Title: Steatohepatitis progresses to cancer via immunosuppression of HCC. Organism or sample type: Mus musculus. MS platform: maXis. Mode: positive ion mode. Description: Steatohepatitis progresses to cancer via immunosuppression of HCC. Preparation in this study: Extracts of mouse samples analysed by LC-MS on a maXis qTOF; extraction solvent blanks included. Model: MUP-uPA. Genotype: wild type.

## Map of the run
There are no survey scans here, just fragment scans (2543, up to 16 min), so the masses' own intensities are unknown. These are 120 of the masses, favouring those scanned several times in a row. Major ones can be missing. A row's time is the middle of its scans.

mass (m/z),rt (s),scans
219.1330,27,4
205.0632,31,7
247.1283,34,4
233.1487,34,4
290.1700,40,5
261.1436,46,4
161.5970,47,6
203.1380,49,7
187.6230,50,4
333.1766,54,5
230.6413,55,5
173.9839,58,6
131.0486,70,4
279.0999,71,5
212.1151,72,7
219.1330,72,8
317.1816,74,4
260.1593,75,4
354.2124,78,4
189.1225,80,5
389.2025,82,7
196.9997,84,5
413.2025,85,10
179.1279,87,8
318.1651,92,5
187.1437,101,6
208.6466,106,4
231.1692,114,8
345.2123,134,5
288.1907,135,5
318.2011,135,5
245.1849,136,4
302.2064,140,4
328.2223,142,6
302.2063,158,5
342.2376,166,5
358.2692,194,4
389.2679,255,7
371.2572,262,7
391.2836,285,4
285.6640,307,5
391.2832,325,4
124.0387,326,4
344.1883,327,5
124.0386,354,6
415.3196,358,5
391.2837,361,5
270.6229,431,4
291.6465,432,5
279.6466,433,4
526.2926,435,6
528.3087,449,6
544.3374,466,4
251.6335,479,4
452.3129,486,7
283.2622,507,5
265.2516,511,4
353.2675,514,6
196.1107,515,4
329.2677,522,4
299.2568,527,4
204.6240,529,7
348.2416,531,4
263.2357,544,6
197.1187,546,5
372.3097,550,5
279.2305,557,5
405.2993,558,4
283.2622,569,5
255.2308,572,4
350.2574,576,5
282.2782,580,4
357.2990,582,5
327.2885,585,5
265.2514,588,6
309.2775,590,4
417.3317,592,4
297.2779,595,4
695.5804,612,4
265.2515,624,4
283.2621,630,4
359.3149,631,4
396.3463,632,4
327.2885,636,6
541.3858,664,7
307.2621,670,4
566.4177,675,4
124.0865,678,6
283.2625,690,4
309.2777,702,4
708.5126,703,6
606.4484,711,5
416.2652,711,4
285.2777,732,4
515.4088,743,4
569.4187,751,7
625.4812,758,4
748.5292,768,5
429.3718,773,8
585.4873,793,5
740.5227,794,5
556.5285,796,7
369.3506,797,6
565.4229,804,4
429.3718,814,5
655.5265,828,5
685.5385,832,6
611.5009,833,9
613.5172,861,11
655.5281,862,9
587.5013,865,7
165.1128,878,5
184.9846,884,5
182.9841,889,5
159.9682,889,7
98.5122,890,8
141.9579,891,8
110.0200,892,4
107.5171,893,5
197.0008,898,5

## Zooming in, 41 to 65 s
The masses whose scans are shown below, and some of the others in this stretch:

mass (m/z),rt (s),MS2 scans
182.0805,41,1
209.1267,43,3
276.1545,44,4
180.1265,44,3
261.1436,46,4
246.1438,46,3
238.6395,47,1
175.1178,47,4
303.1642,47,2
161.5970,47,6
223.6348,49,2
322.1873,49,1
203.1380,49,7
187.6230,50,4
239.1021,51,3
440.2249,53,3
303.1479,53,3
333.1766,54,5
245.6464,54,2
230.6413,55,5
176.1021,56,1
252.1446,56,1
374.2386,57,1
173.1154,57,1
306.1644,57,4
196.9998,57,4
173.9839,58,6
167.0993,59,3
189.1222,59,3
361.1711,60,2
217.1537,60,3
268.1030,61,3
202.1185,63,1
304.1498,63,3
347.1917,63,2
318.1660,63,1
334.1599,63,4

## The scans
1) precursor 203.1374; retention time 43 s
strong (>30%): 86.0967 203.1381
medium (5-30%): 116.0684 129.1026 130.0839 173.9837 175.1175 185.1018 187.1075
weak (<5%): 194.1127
Ion C9H19N2O3+, likely [M+H]+ of C9H18N2O3; structure open. Estimated probability 0.92. Class: Carboxylic acids and derivatives.
Annotated peaks: 203.1381: C9H19N2O3+ precursor; 187.1075: C8H15N2O3+ (loss of CH4); 129.1026: C6H13N2O+ (loss of C3H6O2); 86.0967: C5H12N+ (loss of C4H7NO3)

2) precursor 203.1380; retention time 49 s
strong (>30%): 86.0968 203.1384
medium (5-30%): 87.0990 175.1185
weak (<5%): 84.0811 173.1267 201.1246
Ion C9H19N2O3+, likely [M+H]+ of C9H18N2O3; structure open. Estimated probability 0.96. Class: Carboxylic acids and derivatives.
Annotated peaks: 203.1384: C9H19N2O3+ precursor; 86.0968: C5H12N+ (loss of C4H7NO3); 84.0811: C5H10N+ (loss of C4H9NO3)

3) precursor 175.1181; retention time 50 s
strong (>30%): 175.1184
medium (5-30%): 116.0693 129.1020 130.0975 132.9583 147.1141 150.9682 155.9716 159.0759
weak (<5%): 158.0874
Best ion formula, uncertain: C6H15N4O2+. This scan alone may not settle the call.

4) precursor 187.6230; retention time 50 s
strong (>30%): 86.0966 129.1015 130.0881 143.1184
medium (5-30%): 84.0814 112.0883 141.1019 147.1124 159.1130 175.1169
Unknown.

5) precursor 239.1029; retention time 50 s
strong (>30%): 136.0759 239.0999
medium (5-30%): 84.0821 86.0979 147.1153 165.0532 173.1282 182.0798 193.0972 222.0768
[M+H]+ of C11H14N2O4; a weak lead is Gly-Tyr, NCC(=O)NC(Cc1ccc(O)cc1)C(=O)O or something close to it. Estimated probability 0.56. Class: Carboxylic acids and derivatives.
Annotated peaks: 239.0999: C11H15N2O4+ precursor; 222.0768: C11H12NO4+ (loss of NH3); 193.0972: C10H13N2O2+ (loss of CH2O2); 182.0798: C9H12NO3+ (loss of C2H3NO); 165.0532: C9H9O3+ (loss of C2H6N2O); 136.0759: C8H10NO+ (loss of C3H5NO3)
Chance of each structure for C11H14N2O4 [M+H]+: Gly-Tyr, NCC(=O)NC(Cc1ccc(O)cc1)C(=O)O (26%); none of these (74%)

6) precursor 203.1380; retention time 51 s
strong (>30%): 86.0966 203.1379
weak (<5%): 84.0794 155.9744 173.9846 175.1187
Ion C9H19N2O3+, likely [M+H]+ of C9H18N2O3; structure open. Estimated probability 0.97. Class: Carboxylic acids and derivatives.
Annotated peaks: 203.1379: C9H19N2O3+ precursor; 86.0966: C5H12N+ (loss of C4H7NO3)

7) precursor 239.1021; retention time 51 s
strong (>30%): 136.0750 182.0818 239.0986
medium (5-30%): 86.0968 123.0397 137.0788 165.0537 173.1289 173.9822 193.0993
Tentative formulas, best first: C11H15N2O4+ 0.75. Top candidate: [M+H]+ of C11H14N2O4. If C11H15N2O4+: assigned ions: 182.0818 C9H12NO3+, 165.0537 C9H9O3+, 136.0750 C8H10NO+, 123.0397 C2H7N2O4+, 86.0968 C5H12N+. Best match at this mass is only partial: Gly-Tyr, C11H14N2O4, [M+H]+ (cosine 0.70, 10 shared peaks).

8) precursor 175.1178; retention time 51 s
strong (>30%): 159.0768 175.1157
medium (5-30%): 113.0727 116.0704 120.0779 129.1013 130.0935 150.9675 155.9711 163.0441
Small ions: 116.0704 C5H10NO2+.

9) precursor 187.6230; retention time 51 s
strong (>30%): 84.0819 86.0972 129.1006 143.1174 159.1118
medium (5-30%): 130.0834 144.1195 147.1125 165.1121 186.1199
Not annotated.

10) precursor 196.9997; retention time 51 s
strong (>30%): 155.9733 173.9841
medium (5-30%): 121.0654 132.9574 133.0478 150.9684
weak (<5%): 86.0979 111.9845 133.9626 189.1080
Reads as inorganic or metal-containing ion. Estimated probability 0.80.

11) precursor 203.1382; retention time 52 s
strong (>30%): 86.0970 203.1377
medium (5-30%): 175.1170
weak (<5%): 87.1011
Ion C9H19N2O3+, likely [M+H]+ of C9H18N2O3; structure open. Estimated probability 0.97. Class: Carboxylic acids and derivatives.
Annotated peaks: 203.1377: C9H19N2O3+ precursor; 86.0970: C5H12N+ (loss of C4H7NO3)

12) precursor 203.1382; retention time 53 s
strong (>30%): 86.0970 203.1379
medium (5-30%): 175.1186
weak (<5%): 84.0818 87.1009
Ion C9H19N2O3+, likely [M+H]+ of C9H18N2O3; structure open. Estimated probability 0.94. Class: Carboxylic acids and derivatives.
Annotated peaks: 203.1379: C9H19N2O3+ precursor; 86.0970: C5H12N+ (loss of C4H7NO3)
Chance of each structure for C9H18N2O3 [M+H]+: Ala-Ile, CCC(C)C(NC(=O)C(C)N)C(=O)O (23%); Ala-Leu, CC(C)CC(NC(=O)C(C)N)C(=O)O (4%); none of these (73%)

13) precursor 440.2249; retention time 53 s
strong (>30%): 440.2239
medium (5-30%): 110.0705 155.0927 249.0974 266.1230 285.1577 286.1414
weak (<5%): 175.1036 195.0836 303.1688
Best ion formula, uncertain: C18H30N7O6+. This scan alone may not settle the call. Estimated probability 0.74.
Annotated peaks: 440.2239: C18H30N7O6+ precursor; 266.1230: C11H16N5O3+ (loss of C7H14N2O3); 249.0974: C11H13N4O3+ (loss of C7H17N3O3); 155.0927: C6H11N4O+; 110.0705: C5H8N3+

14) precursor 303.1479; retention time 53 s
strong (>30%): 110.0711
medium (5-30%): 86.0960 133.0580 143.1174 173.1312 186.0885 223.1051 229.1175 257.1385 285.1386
Precursor loses H2O to 285.1386. Small ions: 86.0960 C5H12N+.

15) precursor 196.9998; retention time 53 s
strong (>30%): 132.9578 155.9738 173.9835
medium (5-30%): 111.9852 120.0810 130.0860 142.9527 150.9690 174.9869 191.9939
Reads as inorganic or metal-containing ion. Estimated probability 0.80.

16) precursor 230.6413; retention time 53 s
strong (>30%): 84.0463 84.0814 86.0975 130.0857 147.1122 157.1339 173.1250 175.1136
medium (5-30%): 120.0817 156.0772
Not annotated.

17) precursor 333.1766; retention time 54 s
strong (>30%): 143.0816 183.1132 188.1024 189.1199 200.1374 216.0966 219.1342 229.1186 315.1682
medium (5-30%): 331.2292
No annotation.

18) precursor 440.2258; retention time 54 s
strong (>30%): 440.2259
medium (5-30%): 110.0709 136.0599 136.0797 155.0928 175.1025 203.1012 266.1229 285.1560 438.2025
Best ion formula, uncertain: C18H30N7O6+. This scan alone may not settle the call. Estimated probability 0.73.
Annotated peaks: 440.2259: C18H30N7O6+ precursor; 266.1229: C11H16N5O3+ (loss of C7H14N2O3); 203.1012: C8H15N2O4+; 155.0928: C6H11N4O+; 110.0709: C5H8N3+

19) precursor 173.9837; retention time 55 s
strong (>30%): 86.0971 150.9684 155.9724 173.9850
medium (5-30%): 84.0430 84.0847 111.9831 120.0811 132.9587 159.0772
Best ion formula, uncertain: C5H4NO4S+. This scan alone may not settle the call.

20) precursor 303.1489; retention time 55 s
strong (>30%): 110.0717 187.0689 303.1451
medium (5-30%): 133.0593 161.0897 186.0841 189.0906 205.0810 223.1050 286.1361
No annotation.

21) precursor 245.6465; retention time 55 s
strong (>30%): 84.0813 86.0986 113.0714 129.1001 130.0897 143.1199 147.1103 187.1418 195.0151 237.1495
Unassigned.

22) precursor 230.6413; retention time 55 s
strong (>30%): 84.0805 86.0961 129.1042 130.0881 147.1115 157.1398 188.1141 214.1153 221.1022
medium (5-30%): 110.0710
Unknown.

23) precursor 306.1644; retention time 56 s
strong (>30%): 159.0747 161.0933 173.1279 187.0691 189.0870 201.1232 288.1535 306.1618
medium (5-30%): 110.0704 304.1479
Ion C12H24N3O6+, likely [M+H]+ of C12H23N3O6; structure open. Estimated probability 0.91.
Annotated peaks: 306.1618: C12H24N3O6+ precursor; 288.1535: C12H22N3O5+ (loss of H2O); 201.1232: C9H17N2O3+ (loss of C3H7NO3); 189.0870: C7H13N2O4+ (loss of C5H11NO2); 187.0691: C7H11N2O4+ (loss of C5H13NO2); 173.1279: C8H17N2O2+ (loss of C4H7NO4); 159.0747: C6H11N2O3+ (loss of C6H13NO3); 110.0704: C5H8N3+ (loss of C7H16O6)

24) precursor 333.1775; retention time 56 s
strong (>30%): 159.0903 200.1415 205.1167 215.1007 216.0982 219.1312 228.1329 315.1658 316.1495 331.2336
Precursor loses NH3 to 316.1495, H2O to 315.1658. Tentative formulas, best first: C16H26N2NaO4+ 0.19; C13H25N4O6+ 0.15.

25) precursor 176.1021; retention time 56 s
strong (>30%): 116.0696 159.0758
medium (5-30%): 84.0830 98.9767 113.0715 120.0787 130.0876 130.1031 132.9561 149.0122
Ion C6H14N3O3+, likely [M+H]+ of C6H13N3O3; structure open. Estimated probability 0.98.
Annotated peaks: 159.0758: C6H11N2O3+ (loss of NH3); 116.0696: C5H10NO2+ (loss of CH4N2O); 113.0715: C5H9N2O+ (loss of CH5NO2)
Chance of each structure for C6H13N3O3 [M+H]+: Citrulline, NC(=O)NCCCC(N)C(=O)O (20%); none of these (80%)

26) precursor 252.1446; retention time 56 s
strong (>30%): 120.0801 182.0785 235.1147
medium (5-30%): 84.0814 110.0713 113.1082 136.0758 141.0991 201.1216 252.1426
Small ions: 113.1082 C6H13N2+, 84.0814 C5H10N+. Possible markers: 84.0814 (lysine or pipecolate immonium). Tentative formulas, best first: C10H22NO6+ 0.18.

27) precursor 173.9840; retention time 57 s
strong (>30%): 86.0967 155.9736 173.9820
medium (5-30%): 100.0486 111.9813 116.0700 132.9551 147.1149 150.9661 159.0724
Precursor loses H2O to 155.9736.

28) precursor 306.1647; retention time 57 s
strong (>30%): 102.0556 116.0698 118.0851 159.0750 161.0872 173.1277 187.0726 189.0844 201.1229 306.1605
Small ions: 118.0851 C5H12NO2+, 116.0698 C5H10NO2+, 102.0556 C4H8NO2+.

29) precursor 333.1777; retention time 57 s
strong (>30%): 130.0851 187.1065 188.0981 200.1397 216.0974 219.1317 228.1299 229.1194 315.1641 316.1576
Tentative formulas, best first: C16H26N2NaO4+ 0.08.

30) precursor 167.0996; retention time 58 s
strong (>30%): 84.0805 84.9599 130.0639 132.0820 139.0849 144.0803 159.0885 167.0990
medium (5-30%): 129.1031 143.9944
Not annotated.

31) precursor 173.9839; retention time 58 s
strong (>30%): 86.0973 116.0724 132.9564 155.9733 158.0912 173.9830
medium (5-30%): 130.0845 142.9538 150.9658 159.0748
Precursor loses H2O to 155.9733.

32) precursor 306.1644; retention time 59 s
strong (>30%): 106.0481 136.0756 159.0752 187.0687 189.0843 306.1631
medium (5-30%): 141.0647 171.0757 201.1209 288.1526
Ion formula C12H24N3O6+; adduct and structure open. This scan alone may not settle the call.

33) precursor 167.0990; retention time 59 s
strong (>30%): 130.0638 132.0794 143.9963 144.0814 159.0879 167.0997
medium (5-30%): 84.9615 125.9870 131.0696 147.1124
Unassigned.

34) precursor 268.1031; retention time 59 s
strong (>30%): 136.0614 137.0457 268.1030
[M+H]+ of C10H13N5O4, probably Adenosine, Nc1ncnc2c1ncn2C1OC(CO)C(O)C1O. Estimated probability 0.84. Class: Purine nucleosides.
Annotated peaks: 268.1030: C10H14N5O4+ precursor; 137.0457: C5H5N4O+ (loss of C5H9NO3); 136.0614: C5H6N5+ protonated adenine
Chance of each structure for C10H13N5O4 [M+H]+: Adenosine, Nc1ncnc2c1ncn2C1OC(CO)C(O)C1O (84%); none of these (16%)

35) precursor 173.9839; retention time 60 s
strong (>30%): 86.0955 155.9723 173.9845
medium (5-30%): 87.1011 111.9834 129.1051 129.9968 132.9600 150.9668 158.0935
Best ion formula, uncertain: C5H4NO4S+. This scan alone may not settle the call.

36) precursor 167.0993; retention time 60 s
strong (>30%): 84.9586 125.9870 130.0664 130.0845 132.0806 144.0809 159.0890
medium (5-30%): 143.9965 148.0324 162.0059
Unknown.

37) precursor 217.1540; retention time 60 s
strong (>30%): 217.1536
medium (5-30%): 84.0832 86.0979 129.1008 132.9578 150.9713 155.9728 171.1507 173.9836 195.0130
Ion formula C10H21N2O3+; adduct and structure open. This scan alone may not settle the call.

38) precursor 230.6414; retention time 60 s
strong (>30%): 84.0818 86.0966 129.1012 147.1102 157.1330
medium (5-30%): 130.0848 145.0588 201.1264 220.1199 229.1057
No annotation.

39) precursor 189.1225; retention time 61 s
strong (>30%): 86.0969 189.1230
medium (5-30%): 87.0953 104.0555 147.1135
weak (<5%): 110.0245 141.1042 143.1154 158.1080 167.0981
Ion C8H17N2O3+, likely [M+H]+ of C8H16N2O3; structure open. Estimated probability 1.00. Class: Carboxylic acids and derivatives.
Annotated peaks: 189.1230: C8H17N2O3+ precursor; 147.1135: C6H15N2O2+ (loss of C2H2O); 86.0969: C5H12N+ (loss of C3H5NO3)

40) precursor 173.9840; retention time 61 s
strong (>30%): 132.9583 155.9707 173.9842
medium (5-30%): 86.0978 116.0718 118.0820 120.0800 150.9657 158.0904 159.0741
Best ion formula, uncertain: C5H4NO4S+. This scan alone may not settle the call.

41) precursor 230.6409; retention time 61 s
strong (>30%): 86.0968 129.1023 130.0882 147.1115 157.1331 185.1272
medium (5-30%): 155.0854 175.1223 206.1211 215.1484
Not annotated.

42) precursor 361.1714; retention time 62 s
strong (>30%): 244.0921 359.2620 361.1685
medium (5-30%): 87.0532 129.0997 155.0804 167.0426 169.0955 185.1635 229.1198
Unknown.

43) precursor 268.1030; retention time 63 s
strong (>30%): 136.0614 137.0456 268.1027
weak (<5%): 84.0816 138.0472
[M+H]+ of C10H13N5O4, probably Adenosine, Nc1ncnc2c1ncn2C1OC(CO)C(O)C1O. Estimated probability 0.81. Class: Purine nucleosides.
Annotated peaks: 268.1027: C10H14N5O4+ precursor; 137.0456: C5H5N4O+ (loss of C5H9NO3); 136.0614: C5H6N5+ protonated adenine
Chance of each structure for C10H13N5O4 [M+H]+: Adenosine, Nc1ncnc2c1ncn2C1OC(CO)C(O)C1O (81%); none of these (19%)

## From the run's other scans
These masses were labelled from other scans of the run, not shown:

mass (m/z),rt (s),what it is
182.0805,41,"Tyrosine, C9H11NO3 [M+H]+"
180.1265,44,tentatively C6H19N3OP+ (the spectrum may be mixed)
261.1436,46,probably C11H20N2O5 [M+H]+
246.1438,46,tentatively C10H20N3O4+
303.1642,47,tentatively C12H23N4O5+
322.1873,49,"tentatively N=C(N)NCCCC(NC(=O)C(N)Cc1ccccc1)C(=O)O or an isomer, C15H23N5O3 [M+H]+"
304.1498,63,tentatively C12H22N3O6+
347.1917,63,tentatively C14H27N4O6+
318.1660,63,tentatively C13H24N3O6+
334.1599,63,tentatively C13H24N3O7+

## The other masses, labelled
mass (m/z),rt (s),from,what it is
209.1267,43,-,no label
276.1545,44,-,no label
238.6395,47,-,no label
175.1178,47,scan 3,tentatively C6H15N4O2+
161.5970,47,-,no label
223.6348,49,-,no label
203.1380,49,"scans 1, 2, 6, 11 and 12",probably C9H18N2O3 [M+H]+
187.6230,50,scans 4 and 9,no label
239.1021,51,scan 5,"tentatively Gly-Tyr or an isomer, C11H14N2O4 [M+H]+"
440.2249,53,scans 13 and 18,tentatively C18H30N7O6+
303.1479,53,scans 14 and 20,no label
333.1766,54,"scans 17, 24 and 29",no label
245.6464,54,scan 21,no label
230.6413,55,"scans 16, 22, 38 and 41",no label
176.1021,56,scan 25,probably C6H13N3O3 [M+H]+
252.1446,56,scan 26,no label
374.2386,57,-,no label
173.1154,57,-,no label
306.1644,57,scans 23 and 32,probably C12H23N3O6 [M+H]+
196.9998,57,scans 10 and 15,probably an inorganic or metal-containing ion
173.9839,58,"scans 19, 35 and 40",tentatively C5H4NO4S+
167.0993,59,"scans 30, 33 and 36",no label
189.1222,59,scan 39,probably C8H16N2O3 [M+H]+
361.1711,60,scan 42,no label
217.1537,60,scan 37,probably C10H21N2O3+
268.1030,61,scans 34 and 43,"likely Adenosine, C10H13N5O4 [M+H]+"
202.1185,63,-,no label